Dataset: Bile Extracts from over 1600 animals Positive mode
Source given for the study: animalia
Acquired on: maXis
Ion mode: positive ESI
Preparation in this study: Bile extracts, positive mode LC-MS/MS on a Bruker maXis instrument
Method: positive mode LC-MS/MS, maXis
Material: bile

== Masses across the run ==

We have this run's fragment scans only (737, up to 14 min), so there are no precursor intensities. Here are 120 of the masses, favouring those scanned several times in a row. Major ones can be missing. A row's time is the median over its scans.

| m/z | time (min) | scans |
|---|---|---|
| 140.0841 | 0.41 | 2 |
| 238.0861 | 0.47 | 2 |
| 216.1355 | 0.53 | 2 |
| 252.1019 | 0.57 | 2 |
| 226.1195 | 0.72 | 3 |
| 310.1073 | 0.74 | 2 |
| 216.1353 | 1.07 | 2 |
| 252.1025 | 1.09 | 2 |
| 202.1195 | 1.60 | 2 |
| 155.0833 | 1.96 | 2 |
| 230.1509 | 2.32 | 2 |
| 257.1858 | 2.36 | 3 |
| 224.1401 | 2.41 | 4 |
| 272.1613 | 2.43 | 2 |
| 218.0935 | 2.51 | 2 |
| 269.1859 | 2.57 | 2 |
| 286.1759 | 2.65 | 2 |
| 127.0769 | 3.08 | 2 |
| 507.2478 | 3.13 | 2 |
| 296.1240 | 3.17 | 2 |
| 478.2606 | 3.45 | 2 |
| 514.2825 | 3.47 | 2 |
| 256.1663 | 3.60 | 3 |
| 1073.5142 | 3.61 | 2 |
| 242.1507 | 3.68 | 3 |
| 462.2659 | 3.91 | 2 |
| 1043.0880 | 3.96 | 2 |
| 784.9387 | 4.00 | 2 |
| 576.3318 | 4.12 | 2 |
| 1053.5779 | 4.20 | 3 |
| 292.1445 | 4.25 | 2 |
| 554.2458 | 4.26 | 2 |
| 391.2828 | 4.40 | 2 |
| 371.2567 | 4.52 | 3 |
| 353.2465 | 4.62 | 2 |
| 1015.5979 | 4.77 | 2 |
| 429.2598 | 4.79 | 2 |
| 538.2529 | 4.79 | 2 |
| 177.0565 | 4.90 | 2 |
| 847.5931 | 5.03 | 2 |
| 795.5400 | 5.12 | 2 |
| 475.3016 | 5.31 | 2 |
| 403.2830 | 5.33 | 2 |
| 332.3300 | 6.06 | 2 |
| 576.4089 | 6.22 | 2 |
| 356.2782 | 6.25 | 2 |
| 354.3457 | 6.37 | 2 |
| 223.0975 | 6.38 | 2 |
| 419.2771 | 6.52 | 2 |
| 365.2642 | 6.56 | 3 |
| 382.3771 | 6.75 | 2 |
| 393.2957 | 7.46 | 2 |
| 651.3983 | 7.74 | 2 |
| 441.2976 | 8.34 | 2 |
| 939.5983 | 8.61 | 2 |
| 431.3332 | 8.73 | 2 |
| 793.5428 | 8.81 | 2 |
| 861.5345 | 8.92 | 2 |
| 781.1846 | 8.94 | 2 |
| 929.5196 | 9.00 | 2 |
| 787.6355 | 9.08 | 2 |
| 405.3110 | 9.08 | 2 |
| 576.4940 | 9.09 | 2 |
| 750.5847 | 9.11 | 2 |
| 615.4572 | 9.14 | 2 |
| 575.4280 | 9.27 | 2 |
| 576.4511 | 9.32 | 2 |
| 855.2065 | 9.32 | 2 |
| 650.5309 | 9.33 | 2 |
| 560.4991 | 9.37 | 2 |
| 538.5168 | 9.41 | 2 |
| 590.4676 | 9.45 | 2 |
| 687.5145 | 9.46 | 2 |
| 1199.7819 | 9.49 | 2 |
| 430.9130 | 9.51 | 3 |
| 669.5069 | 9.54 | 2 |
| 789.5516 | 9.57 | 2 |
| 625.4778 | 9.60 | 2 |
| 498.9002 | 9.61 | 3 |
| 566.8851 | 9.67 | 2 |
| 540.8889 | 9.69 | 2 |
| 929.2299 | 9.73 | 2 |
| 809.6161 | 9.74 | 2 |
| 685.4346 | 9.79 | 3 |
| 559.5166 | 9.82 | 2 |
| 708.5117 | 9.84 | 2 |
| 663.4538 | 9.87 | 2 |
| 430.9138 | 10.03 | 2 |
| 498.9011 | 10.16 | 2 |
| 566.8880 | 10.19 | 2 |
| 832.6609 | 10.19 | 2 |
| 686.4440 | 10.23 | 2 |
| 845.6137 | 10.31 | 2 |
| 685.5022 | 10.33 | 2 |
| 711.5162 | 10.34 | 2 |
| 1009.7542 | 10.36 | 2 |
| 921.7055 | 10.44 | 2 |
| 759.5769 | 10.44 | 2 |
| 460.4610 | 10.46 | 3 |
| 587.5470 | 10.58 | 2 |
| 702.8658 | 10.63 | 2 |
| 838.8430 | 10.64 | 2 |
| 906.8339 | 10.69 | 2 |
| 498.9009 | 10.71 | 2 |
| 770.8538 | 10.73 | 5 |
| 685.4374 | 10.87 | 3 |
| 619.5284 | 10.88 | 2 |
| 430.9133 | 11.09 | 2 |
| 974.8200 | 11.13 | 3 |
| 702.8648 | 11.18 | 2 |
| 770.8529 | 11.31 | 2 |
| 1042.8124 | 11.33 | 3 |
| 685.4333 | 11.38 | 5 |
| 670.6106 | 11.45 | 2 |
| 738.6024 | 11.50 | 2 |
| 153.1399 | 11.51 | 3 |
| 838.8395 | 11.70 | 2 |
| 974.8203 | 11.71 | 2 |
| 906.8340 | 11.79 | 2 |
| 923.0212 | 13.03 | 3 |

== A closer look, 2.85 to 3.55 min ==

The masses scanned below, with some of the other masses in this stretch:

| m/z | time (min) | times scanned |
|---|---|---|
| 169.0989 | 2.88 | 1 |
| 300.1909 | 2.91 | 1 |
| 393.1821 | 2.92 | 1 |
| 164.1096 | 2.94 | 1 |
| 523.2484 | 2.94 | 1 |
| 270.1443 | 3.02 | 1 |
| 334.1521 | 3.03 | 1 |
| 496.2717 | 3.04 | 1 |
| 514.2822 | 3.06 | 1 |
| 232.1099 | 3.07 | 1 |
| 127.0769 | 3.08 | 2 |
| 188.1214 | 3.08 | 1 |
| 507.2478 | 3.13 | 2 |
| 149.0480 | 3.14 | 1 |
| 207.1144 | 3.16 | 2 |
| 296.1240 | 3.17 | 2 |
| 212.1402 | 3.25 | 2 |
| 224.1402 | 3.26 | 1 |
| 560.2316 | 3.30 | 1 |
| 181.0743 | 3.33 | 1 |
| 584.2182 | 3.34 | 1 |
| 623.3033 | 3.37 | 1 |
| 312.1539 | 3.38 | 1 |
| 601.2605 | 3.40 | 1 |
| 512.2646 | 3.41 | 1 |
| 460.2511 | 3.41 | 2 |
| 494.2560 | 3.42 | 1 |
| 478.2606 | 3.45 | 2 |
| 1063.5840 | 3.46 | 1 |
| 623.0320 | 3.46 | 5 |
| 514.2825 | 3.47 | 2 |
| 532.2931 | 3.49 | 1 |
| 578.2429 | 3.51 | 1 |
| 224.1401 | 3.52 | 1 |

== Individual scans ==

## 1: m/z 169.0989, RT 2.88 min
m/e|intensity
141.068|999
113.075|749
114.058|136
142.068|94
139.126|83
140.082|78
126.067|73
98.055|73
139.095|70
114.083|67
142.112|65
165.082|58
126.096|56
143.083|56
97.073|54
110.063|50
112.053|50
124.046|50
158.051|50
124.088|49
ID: Ion formula probably C13H13+. May be an in-source fragment. Much of the strong signal is not assigned to this ion.

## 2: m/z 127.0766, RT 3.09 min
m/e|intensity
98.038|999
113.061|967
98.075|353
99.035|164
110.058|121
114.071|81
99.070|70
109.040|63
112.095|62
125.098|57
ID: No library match. No confident formula. By mass alone: 113.061 C6H9O2+.

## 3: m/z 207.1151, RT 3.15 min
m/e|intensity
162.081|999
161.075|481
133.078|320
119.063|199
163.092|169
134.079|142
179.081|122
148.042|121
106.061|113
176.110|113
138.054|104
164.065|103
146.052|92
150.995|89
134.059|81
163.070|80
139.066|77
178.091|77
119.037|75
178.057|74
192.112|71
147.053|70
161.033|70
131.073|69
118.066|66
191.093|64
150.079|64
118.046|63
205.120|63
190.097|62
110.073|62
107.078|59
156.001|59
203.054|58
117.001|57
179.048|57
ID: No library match. No confident formula. Mass differences fit C2H6O to 161.075, C3H9N to 148.042. By mass alone: 118.066 C8H8N+.

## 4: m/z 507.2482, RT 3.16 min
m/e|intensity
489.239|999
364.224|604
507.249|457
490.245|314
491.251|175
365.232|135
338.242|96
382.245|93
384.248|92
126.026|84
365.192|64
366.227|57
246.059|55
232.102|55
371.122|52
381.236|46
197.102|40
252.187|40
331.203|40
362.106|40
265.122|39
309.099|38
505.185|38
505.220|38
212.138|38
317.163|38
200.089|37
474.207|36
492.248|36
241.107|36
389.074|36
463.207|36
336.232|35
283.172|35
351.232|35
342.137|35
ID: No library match. Tentative formulas, best first: C21H39N4O8S+, score 0.14. Mass differences fit H2O to 489.239.

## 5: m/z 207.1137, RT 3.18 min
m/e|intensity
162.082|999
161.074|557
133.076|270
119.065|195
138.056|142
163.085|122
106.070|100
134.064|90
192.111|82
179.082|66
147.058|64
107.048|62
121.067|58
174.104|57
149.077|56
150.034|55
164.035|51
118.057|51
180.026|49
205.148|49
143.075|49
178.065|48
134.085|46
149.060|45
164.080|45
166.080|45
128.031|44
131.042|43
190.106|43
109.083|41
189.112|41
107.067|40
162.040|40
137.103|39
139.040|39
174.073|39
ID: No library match. Tentative formulas, best first: C9H20O3P+, score 0.08. Mass differences fit C2H6O to 161.074.

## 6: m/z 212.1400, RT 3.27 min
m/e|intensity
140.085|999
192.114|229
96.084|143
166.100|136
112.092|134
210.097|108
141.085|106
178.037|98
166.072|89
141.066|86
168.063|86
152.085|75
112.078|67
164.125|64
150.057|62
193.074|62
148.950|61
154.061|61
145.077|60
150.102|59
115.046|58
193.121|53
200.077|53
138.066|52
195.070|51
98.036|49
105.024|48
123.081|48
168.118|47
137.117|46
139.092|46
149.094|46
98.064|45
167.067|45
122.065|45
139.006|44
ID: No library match. Tentative formulas, best first: C8H23NO3P+, score 0.09. Mass differences fit C2H6O to 166.100.

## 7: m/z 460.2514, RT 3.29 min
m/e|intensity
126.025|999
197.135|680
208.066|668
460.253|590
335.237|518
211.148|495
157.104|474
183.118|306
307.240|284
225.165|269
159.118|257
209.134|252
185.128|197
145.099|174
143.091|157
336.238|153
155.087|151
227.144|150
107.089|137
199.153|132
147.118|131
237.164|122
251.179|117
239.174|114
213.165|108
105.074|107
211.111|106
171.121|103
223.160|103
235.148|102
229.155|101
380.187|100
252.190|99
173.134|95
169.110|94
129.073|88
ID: Ion formula probably C26H38NO4S+. (p = 0.53).
Peak formulas, by exact mass: 105.074: C5H13S+ | 129.073: C7H13S+ | 143.091: C8H15S+ | 147.118: C11H15+ | 155.087: C12H11+ | 157.104: C9H17S+ | 159.118: C12H15+ | 171.121: C10H19S+ | 173.134: C13H17+ | 183.118: C14H15+ | 199.153: C12H23S+ | 208.066: C7H14NO4S+ | 209.134: C16H17+ | 211.111: C15H15O+ | 211.148: C16H19+ | 213.165: C16H21+ | 225.165: C17H21+ | 227.144: C16H19O+ | 235.148: C18H19+ | 237.164: C18H21+ | 251.179: C19H23+ | 307.240: C23H31+ | 335.237: C24H31O+ | 380.187: C20H30NO4S+ (loss of C6H8) | 460.253: C26H38NO4S+ (precursor)

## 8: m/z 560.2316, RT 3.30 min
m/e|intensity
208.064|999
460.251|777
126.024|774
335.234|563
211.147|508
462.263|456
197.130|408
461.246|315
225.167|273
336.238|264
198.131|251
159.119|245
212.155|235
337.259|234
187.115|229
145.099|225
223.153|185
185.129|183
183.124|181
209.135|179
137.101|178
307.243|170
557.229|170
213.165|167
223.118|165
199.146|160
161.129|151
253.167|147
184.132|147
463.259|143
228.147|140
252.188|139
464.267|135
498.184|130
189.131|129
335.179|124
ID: Ion formula probably C26H42NO8S2+. This scan alone may not settle the call. (p = 0.76).
Peak formulas, by exact mass: 159.119: C9H19S+ | 187.115: C10H19OS+ | 189.131: C10H21OS+ | 198.131: C11H20NS+ | 208.064: C7H14NO4S+ | 211.147: C16H19+ | 213.165: C16H21+ | 225.167: C14H25S+ | 253.167: C11H25O6+ | 307.243: C23H31+ | 460.251: C26H38NO4S+

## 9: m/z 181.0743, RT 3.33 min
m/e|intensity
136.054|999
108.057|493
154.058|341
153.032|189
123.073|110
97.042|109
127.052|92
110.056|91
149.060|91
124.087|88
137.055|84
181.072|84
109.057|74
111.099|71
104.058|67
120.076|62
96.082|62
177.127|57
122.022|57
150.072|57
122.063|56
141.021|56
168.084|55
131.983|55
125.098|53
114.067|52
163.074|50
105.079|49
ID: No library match. No confident formula. Mass differences fit CH3NO to 136.054.

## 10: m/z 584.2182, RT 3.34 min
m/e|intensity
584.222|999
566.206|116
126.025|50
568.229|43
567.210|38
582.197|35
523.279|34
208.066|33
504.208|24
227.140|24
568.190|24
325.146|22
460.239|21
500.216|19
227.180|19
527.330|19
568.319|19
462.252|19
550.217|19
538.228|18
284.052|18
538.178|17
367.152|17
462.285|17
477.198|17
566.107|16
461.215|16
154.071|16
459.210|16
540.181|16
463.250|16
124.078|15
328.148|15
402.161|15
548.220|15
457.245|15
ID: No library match. Tentative formulas, best first: C27H40NO9P2+, score 0.12. Mass differences fit C2H6O to 538.178.

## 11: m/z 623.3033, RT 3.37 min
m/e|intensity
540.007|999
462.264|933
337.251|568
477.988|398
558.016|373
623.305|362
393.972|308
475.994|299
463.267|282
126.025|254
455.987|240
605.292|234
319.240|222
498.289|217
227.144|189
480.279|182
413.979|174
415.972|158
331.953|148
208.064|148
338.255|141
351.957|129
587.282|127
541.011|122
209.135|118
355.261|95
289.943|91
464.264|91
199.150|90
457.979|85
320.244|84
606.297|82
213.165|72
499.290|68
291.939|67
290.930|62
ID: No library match. No confident formula. Mass differences fit H2O to 605.292, 2 H2O to 587.282.

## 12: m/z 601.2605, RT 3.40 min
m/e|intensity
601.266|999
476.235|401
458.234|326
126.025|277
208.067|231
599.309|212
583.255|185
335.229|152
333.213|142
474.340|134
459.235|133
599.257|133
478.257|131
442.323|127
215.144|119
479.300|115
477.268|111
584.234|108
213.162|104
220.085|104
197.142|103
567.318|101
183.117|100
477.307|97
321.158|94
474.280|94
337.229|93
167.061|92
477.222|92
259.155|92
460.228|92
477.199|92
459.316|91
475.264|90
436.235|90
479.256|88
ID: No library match. No confident formula. Mass differences fit NH3 to 584.234, H2O to 583.255.

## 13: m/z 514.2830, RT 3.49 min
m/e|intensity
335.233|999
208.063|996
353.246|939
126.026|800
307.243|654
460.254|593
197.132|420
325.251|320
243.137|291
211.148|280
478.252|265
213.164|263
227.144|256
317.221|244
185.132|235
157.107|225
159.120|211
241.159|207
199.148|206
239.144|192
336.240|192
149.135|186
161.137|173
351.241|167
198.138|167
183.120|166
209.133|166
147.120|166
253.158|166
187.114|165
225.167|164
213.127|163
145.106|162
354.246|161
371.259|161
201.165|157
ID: Composition C26H44NO7S+; not identified further. (p = 1.00). Class: Steroids and steroid derivatives.
Peak formulas, by exact mass: 145.106: C8H17S+ | 147.120: C8H19S+ | 159.120: C9H19S+ | 161.137: C9H21S+ | 183.120: C11H19S+ | 185.132: C14H17+ | 187.114: C13H15O+ | 197.132: C15H17+ | 199.148: C15H19+ | 201.165: C15H21+ | 208.063: C7H14NO4S+ | 209.133: C16H17+ | 211.148: C16H19+ | 213.127: C15H17O+ | 213.164: C16H21+ | 225.167: C14H25S+ | 227.144: C16H19O+ | 239.144: C17H19O+ | 241.159: C17H21O+ | 243.137: C16H19O2+ | 253.158: C18H21O+ | 307.243: C23H31+ | 325.251: C23H33O+ | 353.246: C24H33O2+ | 371.259: C24H35O3+ | 460.254: C26H38NO4S+ (loss of 3 H2O)

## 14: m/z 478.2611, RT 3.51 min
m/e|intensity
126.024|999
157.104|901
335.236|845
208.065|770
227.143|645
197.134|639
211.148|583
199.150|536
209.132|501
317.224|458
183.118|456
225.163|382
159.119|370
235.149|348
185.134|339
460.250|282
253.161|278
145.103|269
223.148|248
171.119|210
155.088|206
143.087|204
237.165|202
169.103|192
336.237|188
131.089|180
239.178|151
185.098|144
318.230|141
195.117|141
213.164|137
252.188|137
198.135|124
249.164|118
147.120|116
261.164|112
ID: Composition C26H40NO5S+; not identified further. (p = 0.99). Class: Steroids and steroid derivatives. May be an in-source fragment.
Peak formulas, by exact mass: 131.089: C7H15S+ | 143.087: C11H11+ | 145.103: C11H13+ | 147.120: C8H19S+ | 155.088: C9H15S+ | 157.104: C9H17S+ | 159.119: C12H15+ | 169.103: C13H13+ | 183.118: C14H15+ | 185.134: C14H17+ | 195.117: C15H15+ | 197.134: C15H17+ | 199.150: C15H19+ | 208.065: C7H14NO4S+ | 209.132: C16H17+ | 211.148: C16H19+ | 213.164: C16H21+ | 223.148: C17H19+ | 225.163: C17H21+ | 227.143: C16H19O+ | 235.149: C18H19+ | 237.165: C18H21+ | 239.178: C18H23+ | 249.164: C19H21+ | 261.164: C20H21+ | 317.224: C24H29+ | 335.236: C24H31O+ | 460.250: C26H38NO4S+ (loss of H2O)

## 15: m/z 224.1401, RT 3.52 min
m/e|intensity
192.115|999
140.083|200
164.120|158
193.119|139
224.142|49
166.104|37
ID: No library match. Tentative formulas, best first: C11H18N3O2+, score 0.17. Mass differences fit CH4O to 192.115, C2H4O2 to 164.120.

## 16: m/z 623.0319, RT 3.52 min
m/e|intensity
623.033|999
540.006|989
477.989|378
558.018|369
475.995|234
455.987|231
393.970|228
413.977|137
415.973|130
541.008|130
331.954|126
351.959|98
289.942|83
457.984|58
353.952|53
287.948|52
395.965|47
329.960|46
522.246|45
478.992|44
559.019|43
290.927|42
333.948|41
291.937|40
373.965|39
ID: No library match. Tentative formulas, best first: C21H19O22+, score 0.14.

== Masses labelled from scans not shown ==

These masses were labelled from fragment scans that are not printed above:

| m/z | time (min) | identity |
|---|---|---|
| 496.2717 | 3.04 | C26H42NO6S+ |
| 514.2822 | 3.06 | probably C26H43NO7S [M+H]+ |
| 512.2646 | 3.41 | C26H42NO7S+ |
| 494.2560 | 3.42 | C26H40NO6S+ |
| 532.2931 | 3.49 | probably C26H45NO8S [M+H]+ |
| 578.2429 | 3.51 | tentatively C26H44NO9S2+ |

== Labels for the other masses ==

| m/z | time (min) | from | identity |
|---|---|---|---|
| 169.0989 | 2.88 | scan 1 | tentatively C13H13+ (the spectrum may be mixed) |
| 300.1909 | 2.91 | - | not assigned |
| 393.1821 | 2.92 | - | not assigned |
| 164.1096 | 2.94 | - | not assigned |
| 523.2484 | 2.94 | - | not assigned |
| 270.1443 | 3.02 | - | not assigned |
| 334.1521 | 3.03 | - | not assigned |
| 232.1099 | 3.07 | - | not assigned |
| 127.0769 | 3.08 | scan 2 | not assigned |
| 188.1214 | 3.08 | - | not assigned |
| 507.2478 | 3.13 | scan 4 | not assigned |
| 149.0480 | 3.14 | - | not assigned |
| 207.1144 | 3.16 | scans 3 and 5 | not assigned |
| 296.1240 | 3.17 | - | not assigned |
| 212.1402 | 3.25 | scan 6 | not assigned |
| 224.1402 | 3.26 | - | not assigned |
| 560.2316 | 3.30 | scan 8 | tentatively C26H42NO8S2+ |
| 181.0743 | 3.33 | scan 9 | not assigned |
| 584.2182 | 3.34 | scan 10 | not assigned |
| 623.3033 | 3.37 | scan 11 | not assigned |
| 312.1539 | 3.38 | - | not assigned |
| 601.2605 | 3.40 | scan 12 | not assigned |
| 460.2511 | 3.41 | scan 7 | tentatively C26H38NO4S+ |
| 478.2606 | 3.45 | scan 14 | C26H40NO5S+ |
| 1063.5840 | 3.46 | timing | probably [2M+H]+ of the molecule that gives 532.2931 (C26H45NO8S) |
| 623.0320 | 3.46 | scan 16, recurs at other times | not assigned (perhaps background, or a peak's tail) |
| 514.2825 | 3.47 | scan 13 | C26H44NO7S+ |
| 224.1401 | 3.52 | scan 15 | not assigned |

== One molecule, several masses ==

- At 3.49 min, 2 masses probably come from one molecule, C26H45NO8S: 532.2931 [M+H]+ and 1063.5840 [2M+H]+.